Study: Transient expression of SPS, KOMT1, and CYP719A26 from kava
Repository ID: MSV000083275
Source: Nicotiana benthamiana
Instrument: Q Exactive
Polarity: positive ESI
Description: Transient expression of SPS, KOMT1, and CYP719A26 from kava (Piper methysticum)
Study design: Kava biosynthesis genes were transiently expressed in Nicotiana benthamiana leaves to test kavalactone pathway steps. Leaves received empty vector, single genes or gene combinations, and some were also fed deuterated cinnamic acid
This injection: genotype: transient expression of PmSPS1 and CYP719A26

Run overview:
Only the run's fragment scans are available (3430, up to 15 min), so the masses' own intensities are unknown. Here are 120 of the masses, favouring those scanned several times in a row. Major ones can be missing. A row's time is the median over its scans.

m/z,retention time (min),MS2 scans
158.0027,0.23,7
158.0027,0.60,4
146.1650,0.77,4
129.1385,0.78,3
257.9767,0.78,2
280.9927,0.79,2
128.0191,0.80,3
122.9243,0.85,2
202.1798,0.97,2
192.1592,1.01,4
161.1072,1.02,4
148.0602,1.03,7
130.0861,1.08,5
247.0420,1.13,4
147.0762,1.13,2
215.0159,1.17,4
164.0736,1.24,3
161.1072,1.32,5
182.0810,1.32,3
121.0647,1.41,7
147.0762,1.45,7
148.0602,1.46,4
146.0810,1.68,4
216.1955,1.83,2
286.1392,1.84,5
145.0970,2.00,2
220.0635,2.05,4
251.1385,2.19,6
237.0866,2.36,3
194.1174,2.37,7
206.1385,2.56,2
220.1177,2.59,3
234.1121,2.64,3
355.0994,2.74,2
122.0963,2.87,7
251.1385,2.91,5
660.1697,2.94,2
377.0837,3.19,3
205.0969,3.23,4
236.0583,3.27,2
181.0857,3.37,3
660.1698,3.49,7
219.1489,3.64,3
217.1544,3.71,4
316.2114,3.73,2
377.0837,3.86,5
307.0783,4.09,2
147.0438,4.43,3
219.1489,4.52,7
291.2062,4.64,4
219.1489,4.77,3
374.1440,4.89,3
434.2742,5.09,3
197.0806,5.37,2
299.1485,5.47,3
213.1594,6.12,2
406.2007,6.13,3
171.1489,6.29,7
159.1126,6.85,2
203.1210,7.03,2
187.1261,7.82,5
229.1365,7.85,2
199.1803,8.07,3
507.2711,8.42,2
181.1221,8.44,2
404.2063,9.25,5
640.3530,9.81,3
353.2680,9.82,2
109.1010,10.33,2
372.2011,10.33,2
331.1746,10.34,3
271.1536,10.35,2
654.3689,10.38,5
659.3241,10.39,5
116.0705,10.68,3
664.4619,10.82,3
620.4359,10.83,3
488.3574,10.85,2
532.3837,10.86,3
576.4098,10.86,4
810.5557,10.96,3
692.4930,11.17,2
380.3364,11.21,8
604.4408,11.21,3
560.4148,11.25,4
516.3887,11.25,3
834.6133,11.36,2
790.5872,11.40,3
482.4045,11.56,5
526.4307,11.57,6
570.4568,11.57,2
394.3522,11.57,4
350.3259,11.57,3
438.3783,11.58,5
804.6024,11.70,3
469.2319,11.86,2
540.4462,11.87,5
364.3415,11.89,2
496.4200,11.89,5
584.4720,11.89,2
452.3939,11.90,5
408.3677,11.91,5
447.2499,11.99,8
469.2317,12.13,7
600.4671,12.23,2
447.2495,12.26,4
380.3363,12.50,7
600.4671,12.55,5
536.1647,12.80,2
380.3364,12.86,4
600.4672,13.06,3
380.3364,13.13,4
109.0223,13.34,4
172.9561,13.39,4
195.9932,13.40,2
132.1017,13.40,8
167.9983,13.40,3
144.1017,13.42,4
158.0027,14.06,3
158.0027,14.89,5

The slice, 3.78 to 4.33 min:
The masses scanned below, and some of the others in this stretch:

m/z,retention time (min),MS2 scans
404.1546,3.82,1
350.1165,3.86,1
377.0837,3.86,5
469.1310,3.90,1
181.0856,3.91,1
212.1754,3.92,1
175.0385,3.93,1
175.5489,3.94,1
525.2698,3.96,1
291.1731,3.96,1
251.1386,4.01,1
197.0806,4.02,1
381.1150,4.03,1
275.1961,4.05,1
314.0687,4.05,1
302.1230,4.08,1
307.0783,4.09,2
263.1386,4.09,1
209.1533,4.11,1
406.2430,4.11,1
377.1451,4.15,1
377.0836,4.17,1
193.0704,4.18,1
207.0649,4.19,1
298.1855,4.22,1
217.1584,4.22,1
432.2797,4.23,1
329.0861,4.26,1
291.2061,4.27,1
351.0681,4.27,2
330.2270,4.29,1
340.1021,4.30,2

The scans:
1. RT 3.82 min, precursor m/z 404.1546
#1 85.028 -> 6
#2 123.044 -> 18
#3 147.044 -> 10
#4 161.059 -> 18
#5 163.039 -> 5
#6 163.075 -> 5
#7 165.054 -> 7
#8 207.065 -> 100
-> C17H26NO10+; most likely C17H22O10 as [M+NH4]+. No structure assigned.
Annotated peaks: 85.028 C4H5O2+; 123.044 C7H7O2+; 147.044 C9H7O2+; 161.059 C10H9O2+; 163.039 C9H7O3+; 163.075 C10H11O2+; 165.054 C9H9O3+; 207.065 C11H11O4+

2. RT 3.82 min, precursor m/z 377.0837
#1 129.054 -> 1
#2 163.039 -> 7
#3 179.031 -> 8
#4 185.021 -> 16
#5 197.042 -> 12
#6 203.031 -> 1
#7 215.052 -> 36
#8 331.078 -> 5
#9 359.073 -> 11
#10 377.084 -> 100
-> Level 2: Chlorogenic Acid | C16H18O9 | [M+Na]+ | C(=CC(=O)OC1CC(O)(C(=O)O)CC(O)C1O)c1ccc(O)c(O)c1. Compound class: Organic oxygen compounds / Organooxygen compounds.
Annotated peaks: 163.039 C9H7O3+ caffeoyl acylium; 179.031 C7H8NaO4+; 185.021 C9H6NaO3+; 197.042 C7H10NaO5+; 215.052 C7H12NaO6+; 359.073 C16H16NaO8+ loss of H2O; 377.084 precursor

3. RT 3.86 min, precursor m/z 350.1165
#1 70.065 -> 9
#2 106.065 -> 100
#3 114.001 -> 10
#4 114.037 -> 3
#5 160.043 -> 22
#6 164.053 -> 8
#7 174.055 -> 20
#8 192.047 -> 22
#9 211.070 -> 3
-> Ampicillin, C16H19N3O4S, [M+H]+, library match (level 2). SMILES CC1(C)SC2C(N=C(O)C(N)c3ccccc3)C(=O)N2C1C(=O)O. Compound class: Organoheterocyclic compounds / Lactams.
Annotated peaks: 70.065 C4H8N+; 106.065 C7H8N+; 114.001 C4H4NOS+; 114.037 C5H8NS+; 160.043 C6H10NO2S+; 164.053 C9H10NS+; 174.055 C10H8NO2+; 192.047 C10H10NOS+; 211.070 C9H11N2O4+

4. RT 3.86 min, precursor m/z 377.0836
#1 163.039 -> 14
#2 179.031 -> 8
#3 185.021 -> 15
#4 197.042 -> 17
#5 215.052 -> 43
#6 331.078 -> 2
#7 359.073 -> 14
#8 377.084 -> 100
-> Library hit: Chlorogenic Acid; C16H18O9; [M+Na]+; O=C(C=Cc1ccc(O)c(O)c1)OC1CC(O)(C(=O)O)CC(O)C1O. Regioisomers cannot be ruled out by MS2. Compound class: Organic oxygen compounds > Organooxygen compounds.
Annotated peaks: 163.039 C9H7O3+ caffeoyl acylium; 179.031 C7H8NaO4+; 185.021 C9H6NaO3+; 197.042 C7H10NaO5+; 215.052 C7H12NaO6+; 359.073 C16H16NaO8+ loss of H2O; 377.084 precursor

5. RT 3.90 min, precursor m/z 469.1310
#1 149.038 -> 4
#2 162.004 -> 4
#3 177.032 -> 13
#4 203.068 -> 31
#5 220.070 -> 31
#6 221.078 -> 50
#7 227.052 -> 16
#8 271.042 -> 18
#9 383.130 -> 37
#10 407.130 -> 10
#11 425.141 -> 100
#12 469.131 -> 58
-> C19H26NaO12+; most likely C19H26O12 as [M+Na]+. No structure assigned.
Annotated peaks: 203.068 C10H12NaO3+; 220.070 C10H13NaO4+•; 221.078 C10H14NaO4+; 227.052 C8H12NaO6+; 271.042 C9H12NaO8+; 383.130 C16H24NaO9+ loss of C3H2O3; 407.130 C18H24NaO9+ loss of CH2O3; 425.141 C18H26NaO10+ loss of CO2; 469.131 precursor

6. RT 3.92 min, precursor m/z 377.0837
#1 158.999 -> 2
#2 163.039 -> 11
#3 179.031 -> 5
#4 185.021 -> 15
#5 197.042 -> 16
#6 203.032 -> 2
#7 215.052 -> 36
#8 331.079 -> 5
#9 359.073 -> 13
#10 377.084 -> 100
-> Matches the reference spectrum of Chlorogenic Acid. Formula C16H18O9, ion [M+Na]+, structure O=C(C=Cc1ccc(O)c(O)c1)OC1CC(O)(C(=O)O)CC(O)C1O. Class: Organic oxygen compounds > Organooxygen compounds.
Annotated peaks: 163.039 C9H7O3+ caffeoyl acylium; 179.031 C7H8NaO4+; 185.021 C9H6NaO3+; 197.042 C7H10NaO5+; 215.052 C7H12NaO6+; 359.073 C16H16NaO8+ loss of H2O; 377.084 precursor

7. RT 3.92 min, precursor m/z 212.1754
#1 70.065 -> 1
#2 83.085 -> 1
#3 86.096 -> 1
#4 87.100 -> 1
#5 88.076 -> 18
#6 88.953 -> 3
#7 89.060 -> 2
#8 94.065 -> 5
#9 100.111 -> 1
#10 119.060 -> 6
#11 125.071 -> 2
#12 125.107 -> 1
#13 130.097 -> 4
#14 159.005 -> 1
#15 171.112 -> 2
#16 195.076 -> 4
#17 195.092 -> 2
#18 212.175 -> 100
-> The ion is C11H22N3O+. Another ion of the same compound would help confirm this.
Annotated peaks: 70.065 C4H8N+; 86.096 C5H12N+; 88.076 C4H10NO+; 94.065 C6H8N+; 125.071 C6H9N2O+ loss of C5H13N; 130.097 C5H12N3O+ loss of C6H10; 212.175 precursor

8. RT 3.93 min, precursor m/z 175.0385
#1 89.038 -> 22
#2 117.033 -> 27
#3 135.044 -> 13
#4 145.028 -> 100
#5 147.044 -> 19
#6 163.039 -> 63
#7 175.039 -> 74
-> The ion is C10H7O3+. Class: Cinnamic acids and derivatives.
Annotated peaks: 89.038 C7H5+ loss of C3H2O3; 117.033 C8H5O+ loss of C2H2O2; 145.028 C9H5O2+ loss of CH2O; 147.044 C9H7O2+ loss of CO; 175.039 precursor

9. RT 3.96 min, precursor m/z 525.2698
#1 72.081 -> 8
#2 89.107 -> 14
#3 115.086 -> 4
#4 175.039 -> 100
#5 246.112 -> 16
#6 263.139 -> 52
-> The ion is C28H37N4O6+. Class: Cinnamic acids and derivatives.
Annotated peaks: 72.081 C4H10N+; 89.107 C4H13N2+; 115.086 C5H11N2O+; 175.039 C10H7O3+; 246.112 C14H16NO3+; 263.139 C14H19N2O3+

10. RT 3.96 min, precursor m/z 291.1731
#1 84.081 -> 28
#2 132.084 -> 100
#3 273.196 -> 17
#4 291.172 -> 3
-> C13H27N2O3S+; most likely C13H26N2O3S as [M+H]+. No structure assigned. Class: Carboxylic acids and derivatives.
Annotated peaks: 84.081 C5H10N+; 132.084 C6H14NS+; 291.172 precursor

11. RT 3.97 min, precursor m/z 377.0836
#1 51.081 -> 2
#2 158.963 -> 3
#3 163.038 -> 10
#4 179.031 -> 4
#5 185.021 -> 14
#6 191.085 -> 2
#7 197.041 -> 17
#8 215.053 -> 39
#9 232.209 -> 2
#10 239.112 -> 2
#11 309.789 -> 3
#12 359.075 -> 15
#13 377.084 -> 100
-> Neutral formula C16H18O9 ([M+Na]+); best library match Chlorogenic Acid, SMILES O=C(C=Cc1ccc(O)c(O)c1)OC1CC(O)(C(=O)O)CC(O)C1O. A positional isomer or stereoisomer could give the same spectrum. Class: Organic oxygen compounds / Organooxygen compounds.
Annotated peaks: 163.038 C9H7O3+ caffeoyl acylium; 179.031 C7H8NaO4+; 185.021 C9H6NaO3+; 197.041 C7H10NaO5+; 215.053 C7H12NaO6+; 377.084 precursor

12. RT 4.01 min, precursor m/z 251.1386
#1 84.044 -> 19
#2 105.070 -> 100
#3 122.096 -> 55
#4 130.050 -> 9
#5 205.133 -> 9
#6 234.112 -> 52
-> C13H19N2O3+; most likely C13H18N2O3 as [M+H]+. No structure assigned. Class: Carboxylic acids and derivatives.
Annotated peaks: 84.044 C4H6NO+; 105.070 C8H9+; 122.096 C8H12N+; 130.050 C5H8NO3+; 205.133 C12H17N2O+ loss of CH2O2; 234.112 C13H16NO3+ loss of NH3
Candidates for C13H18N2O3 [M+H]+, with the chance of each: 2-amino-5-oxo-5-(2-phenylethylamino)pentanoic acid, NC(CCC(=O)NCCc1ccccc1)C(=O)O (in silico) (0.23); not listed (0.77)

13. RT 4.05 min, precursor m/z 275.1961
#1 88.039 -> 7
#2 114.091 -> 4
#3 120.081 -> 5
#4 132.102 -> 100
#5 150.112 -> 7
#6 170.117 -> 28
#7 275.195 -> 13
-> [M+H]+ of C13H26N2O4; best candidate, uncertain: 2-[bis(2-hydroxyethyl)amino]ethyl N-cyclohexylcarbamate, O=C(NC1CCCCC1)OCCN(CCO)CCO.
Annotated peaks: 88.039 C3H6NO2+; 120.081 C8H10N+; 132.102 C6H14NO2+; 150.112 C6H16NO3+; 170.117 C9H16NO2+; 275.195 precursor
Candidates for C13H26N2O4 [M+H]+, with the chance of each: 2-[bis(2-hydroxyethyl)amino]ethyl N-cyclohexylcarbamate, O=C(NC1CCCCC1)OCCN(CCO)CCO (0.68); not listed (0.32)

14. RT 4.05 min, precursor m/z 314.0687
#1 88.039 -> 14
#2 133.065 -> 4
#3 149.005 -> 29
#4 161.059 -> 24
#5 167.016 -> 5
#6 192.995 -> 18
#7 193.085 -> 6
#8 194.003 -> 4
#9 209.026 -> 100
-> C13H16NO6S+; most likely C13H15NO6S as [M+H]+. No structure assigned.
Annotated peaks: 88.039 C3H6NO2+; 133.065 C9H9O+; 149.005 C8H5OS+; 161.059 C10H9O2+; 167.016 C8H7O2S+; 192.995 C9H5O3S+; 193.085 C11H13O3+; 209.026 C10H9O3S+

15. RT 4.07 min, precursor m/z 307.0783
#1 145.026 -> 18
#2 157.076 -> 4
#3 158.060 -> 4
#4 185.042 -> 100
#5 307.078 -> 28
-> C13H16NaO7+; most likely C13H16O7 as [M+Na]+. No structure assigned. Class: Organooxygen compounds.
Annotated peaks: 145.026 C7H6NaO2+; 185.042 C6H10NaO5+; 307.078 precursor
Candidates for C13H16O7 [M+Na]+, with the chance of each: Benzoyl-beta-D-glucoside, O=C(OC1OC(CO)C(O)C(O)C1O)c1ccccc1 (0.28); Helicin, O=Cc1ccccc1OC1OC(CO)C(O)C(O)C1O (0.21); Helicid, O=Cc1ccc(OC2OC(CO)C(O)C(O)C2O)cc1 (0.04); not listed (0.47)

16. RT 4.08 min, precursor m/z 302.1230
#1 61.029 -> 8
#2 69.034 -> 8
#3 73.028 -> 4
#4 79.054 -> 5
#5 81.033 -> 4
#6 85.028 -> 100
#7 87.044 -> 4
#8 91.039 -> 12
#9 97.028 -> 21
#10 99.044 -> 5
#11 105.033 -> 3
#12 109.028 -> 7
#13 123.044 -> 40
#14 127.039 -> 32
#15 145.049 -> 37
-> Comes out with scan 15, and the two masses fit one molecule, C13H16O7, as [M+Na]+ there and [M+NH4]+ here. [M+NH4]+ of C13H16O7; probably Benzoyl-beta-D-glucoside, O=C(OC1OC(CO)C(O)C(O)C1O)c1ccccc1 or a near isomer. Class: Organooxygen compounds.
Annotated peaks: 61.029 C2H5O2+; 69.034 C4H5O+; 79.054 C6H7+; 81.033 C5H5O+; 85.028 C4H5O2+; 87.044 C4H7O2+; 91.039 C3H7O3+; 97.028 C5H5O2+; 99.044 C5H7O2+; 109.028 C6H5O2+; 123.044 C7H7O2+; 127.039 C6H7O3+; 145.049 C6H9O4+

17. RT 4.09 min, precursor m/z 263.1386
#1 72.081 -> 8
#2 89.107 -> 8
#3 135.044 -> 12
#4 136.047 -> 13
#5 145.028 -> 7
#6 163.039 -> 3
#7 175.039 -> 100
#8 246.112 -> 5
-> C14H19N2O3+; most likely C14H18N2O3 as [M+H]+. No structure assigned. Class: Cinnamic acids and derivatives.
Annotated peaks: 72.081 C4H10N+; 89.107 C4H13N2+; 135.044 C8H7O2+; 145.028 C9H5O2+; 175.039 C10H7O3+ loss of C4H12N2; 246.112 C14H16NO3+ loss of NH3
Candidates for C14H18N2O3 [M+H]+, with the chance of each: NCCCCNC(=O)C=Cc1ccc2c(c1)OCO2 (in silico) (0.18); not listed (0.82)

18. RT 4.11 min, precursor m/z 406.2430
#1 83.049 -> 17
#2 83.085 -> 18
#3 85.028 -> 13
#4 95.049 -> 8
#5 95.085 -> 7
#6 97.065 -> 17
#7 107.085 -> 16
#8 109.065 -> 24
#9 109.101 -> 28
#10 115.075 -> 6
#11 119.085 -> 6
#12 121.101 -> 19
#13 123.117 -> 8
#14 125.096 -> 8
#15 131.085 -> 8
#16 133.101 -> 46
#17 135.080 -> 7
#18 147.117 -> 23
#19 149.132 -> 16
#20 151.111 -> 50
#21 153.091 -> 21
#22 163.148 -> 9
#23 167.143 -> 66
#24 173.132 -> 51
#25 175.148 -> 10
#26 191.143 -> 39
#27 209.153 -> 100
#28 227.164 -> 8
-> C19H36NO8+; most likely C19H32O8 as [M+NH4]+. No structure assigned. Class: Prenol lipids.
Annotated peaks: 83.049 C5H7O+; 83.085 C6H11+; 85.028 C4H5O2+; 95.049 C6H7O+; 95.085 C7H11+; 97.065 C6H9O+; 107.085 C8H11+; 109.065 C7H9O+; 109.101 C8H13+; 115.075 C6H11O2+; 119.085 C9H11+; 121.101 C9H13+; 123.117 C9H15+; 125.096 C8H13O+; 131.085 C10H11+; 133.101 C10H13+; 135.080 C9H11O+; 147.117 C11H15+; 149.132 C11H17+; 151.111 C10H15O+; 153.091 C9H13O2+; 163.148 C12H19+; 167.143 C11H19O+; 173.132 C13H17+; 175.148 C13H19+; 191.143 C13H19O+; 209.153 C13H21O2+; 227.164 C13H23O3+

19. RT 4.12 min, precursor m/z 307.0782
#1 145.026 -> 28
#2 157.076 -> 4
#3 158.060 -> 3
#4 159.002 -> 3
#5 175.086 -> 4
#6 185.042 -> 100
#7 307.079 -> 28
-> Elutes with scan 16, and the two masses fit one molecule, C13H16O7, as [M+NH4]+ there and [M+Na]+ here. So this ion is probably C13H16NaO7+.
Annotated peaks: 145.026 C7H6NaO2+; 185.042 C6H10NaO5+; 307.079 precursor
Candidates for C13H16O7 [M+Na]+, with the chance of each: Benzoyl-beta-D-glucoside, O=C(OC1OC(CO)C(O)C(O)C1O)c1ccccc1 (0.28); Helicin, O=Cc1ccccc1OC1OC(CO)C(O)C(O)C1O (0.21); Helicid, O=Cc1ccc(OC2OC(CO)C(O)C(O)C2O)cc1 (0.04); not listed (0.47)

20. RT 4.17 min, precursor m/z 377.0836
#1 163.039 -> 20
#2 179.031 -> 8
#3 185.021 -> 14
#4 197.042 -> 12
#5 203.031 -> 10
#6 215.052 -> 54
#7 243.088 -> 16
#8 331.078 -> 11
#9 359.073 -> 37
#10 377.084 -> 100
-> C16H18O9, seen as [M+Na]+. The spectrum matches Chlorogenic Acid, O=C(C=Cc1ccc(O)c(O)c1)OC1CC(O)(C(=O)O)CC(O)C1O (MSI level 2). Class: Organic oxygen compounds > Organooxygen compounds.
Annotated peaks: 163.039 C9H7O3+ caffeoyl acylium; 179.031 C7H8NaO4+; 185.021 C9H6NaO3+; 197.042 C7H10NaO5+; 215.052 C7H12NaO6+; 359.073 C16H16NaO8+ loss of H2O; 377.084 precursor

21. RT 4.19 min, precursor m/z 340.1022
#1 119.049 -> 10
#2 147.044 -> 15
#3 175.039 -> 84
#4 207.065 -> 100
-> The ion is C15H18NO8+.
Annotated peaks: 119.049 C8H7O+; 147.044 C9H7O2+; 175.039 C10H7O3+; 207.065 C11H11O4+

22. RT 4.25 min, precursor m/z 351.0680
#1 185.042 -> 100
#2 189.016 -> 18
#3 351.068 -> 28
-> C14H16NaO9+; most likely C14H16O9 as [M+Na]+. No structure assigned. Class: Organooxygen compounds.
Annotated peaks: 185.042 C6H10NaO5+; 189.016 C8H6NaO4+; 351.068 precursor

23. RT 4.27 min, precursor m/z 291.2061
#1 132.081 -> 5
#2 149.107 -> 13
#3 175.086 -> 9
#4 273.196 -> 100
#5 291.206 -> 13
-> C17H27N2O2+; most likely C17H26N2O2 as [M+H]+. No structure assigned. Class: Pyridines and derivatives.
Annotated peaks: 132.081 C9H10N+; 149.107 C9H13N2+; 175.086 C10H11N2O+; 273.196 C17H25N2O+ loss of H2O; 291.206 precursor

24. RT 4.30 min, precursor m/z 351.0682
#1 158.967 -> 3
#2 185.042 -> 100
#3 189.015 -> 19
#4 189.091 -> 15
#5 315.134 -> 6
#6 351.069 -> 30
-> Tentative composition C14H16NaO9+.
Annotated peaks: 185.042 C6H10NaO5+; 189.015 C8H6NaO4+; 189.091 C12H13O2+; 351.069 precursor

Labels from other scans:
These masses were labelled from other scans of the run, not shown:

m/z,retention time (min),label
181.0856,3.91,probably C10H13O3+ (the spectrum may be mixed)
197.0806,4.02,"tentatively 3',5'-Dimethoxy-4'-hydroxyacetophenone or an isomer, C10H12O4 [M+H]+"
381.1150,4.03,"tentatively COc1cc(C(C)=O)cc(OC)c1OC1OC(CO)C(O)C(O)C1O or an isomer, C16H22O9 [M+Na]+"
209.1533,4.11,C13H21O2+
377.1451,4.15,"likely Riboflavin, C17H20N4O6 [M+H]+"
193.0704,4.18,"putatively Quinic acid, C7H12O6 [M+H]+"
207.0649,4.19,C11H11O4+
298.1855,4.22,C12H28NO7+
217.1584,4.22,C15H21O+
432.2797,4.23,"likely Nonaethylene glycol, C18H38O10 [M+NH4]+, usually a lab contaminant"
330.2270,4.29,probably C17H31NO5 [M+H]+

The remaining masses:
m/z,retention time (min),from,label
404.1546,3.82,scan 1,probably C17H22O10 [M+NH4]+
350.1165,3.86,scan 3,"putatively Ampicillin, C16H19N3O4S [M+H]+"
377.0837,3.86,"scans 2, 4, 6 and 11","putatively Chlorogenic Acid, C16H18O9 [M+Na]+"
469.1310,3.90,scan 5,probably C19H26O12 [M+Na]+
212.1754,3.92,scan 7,probably C11H22N3O+
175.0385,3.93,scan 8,C10H7O3+
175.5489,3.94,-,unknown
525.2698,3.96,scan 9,C28H37N4O6+
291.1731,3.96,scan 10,probably C13H26N2O3S [M+H]+
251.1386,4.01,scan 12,probably C13H18N2O3 [M+H]+
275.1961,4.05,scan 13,"tentatively 2-[bis(2-hydroxyethyl)amino]ethyl N-cyclohexylcarbamate, C13H26N2O4 [M+H]+, usually a lab contaminant"
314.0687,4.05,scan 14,probably C13H15NO6S [M+H]+
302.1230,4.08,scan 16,"likely Benzoyl-beta-D-glucoside or an isomer, C13H16O7 [M+NH4]+"
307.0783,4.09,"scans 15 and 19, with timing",probably [M+Na]+ of the molecule that gives 302.1230 (likely Benzoyl-beta-D-glucoside or an isomer)
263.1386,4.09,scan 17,probably C14H18N2O3 [M+H]+
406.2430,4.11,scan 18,probably C19H32O8 [M+NH4]+
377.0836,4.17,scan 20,"putatively Chlorogenic Acid, C16H18O9 [M+Na]+"
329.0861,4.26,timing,probably [M+H]+ of the molecule that gives 351.0681 (C14H16O9)
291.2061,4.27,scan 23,probably C17H26N2O2 [M+H]+
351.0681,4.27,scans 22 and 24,probably C14H16O9 [M+Na]+
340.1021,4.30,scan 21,C15H18NO8+

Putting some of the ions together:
- At 4.08 min, 2 masses probably come from one molecule, likely Benzoyl-beta-D-glucoside or an isomer (C13H16O7): 302.1230 [M+NH4]+ and 307.0783 [M+Na]+.
- At 4.27 min, 2 masses probably come from one molecule, C14H16O9: 351.0681 [M+Na]+ and 329.0861 [M+H]+.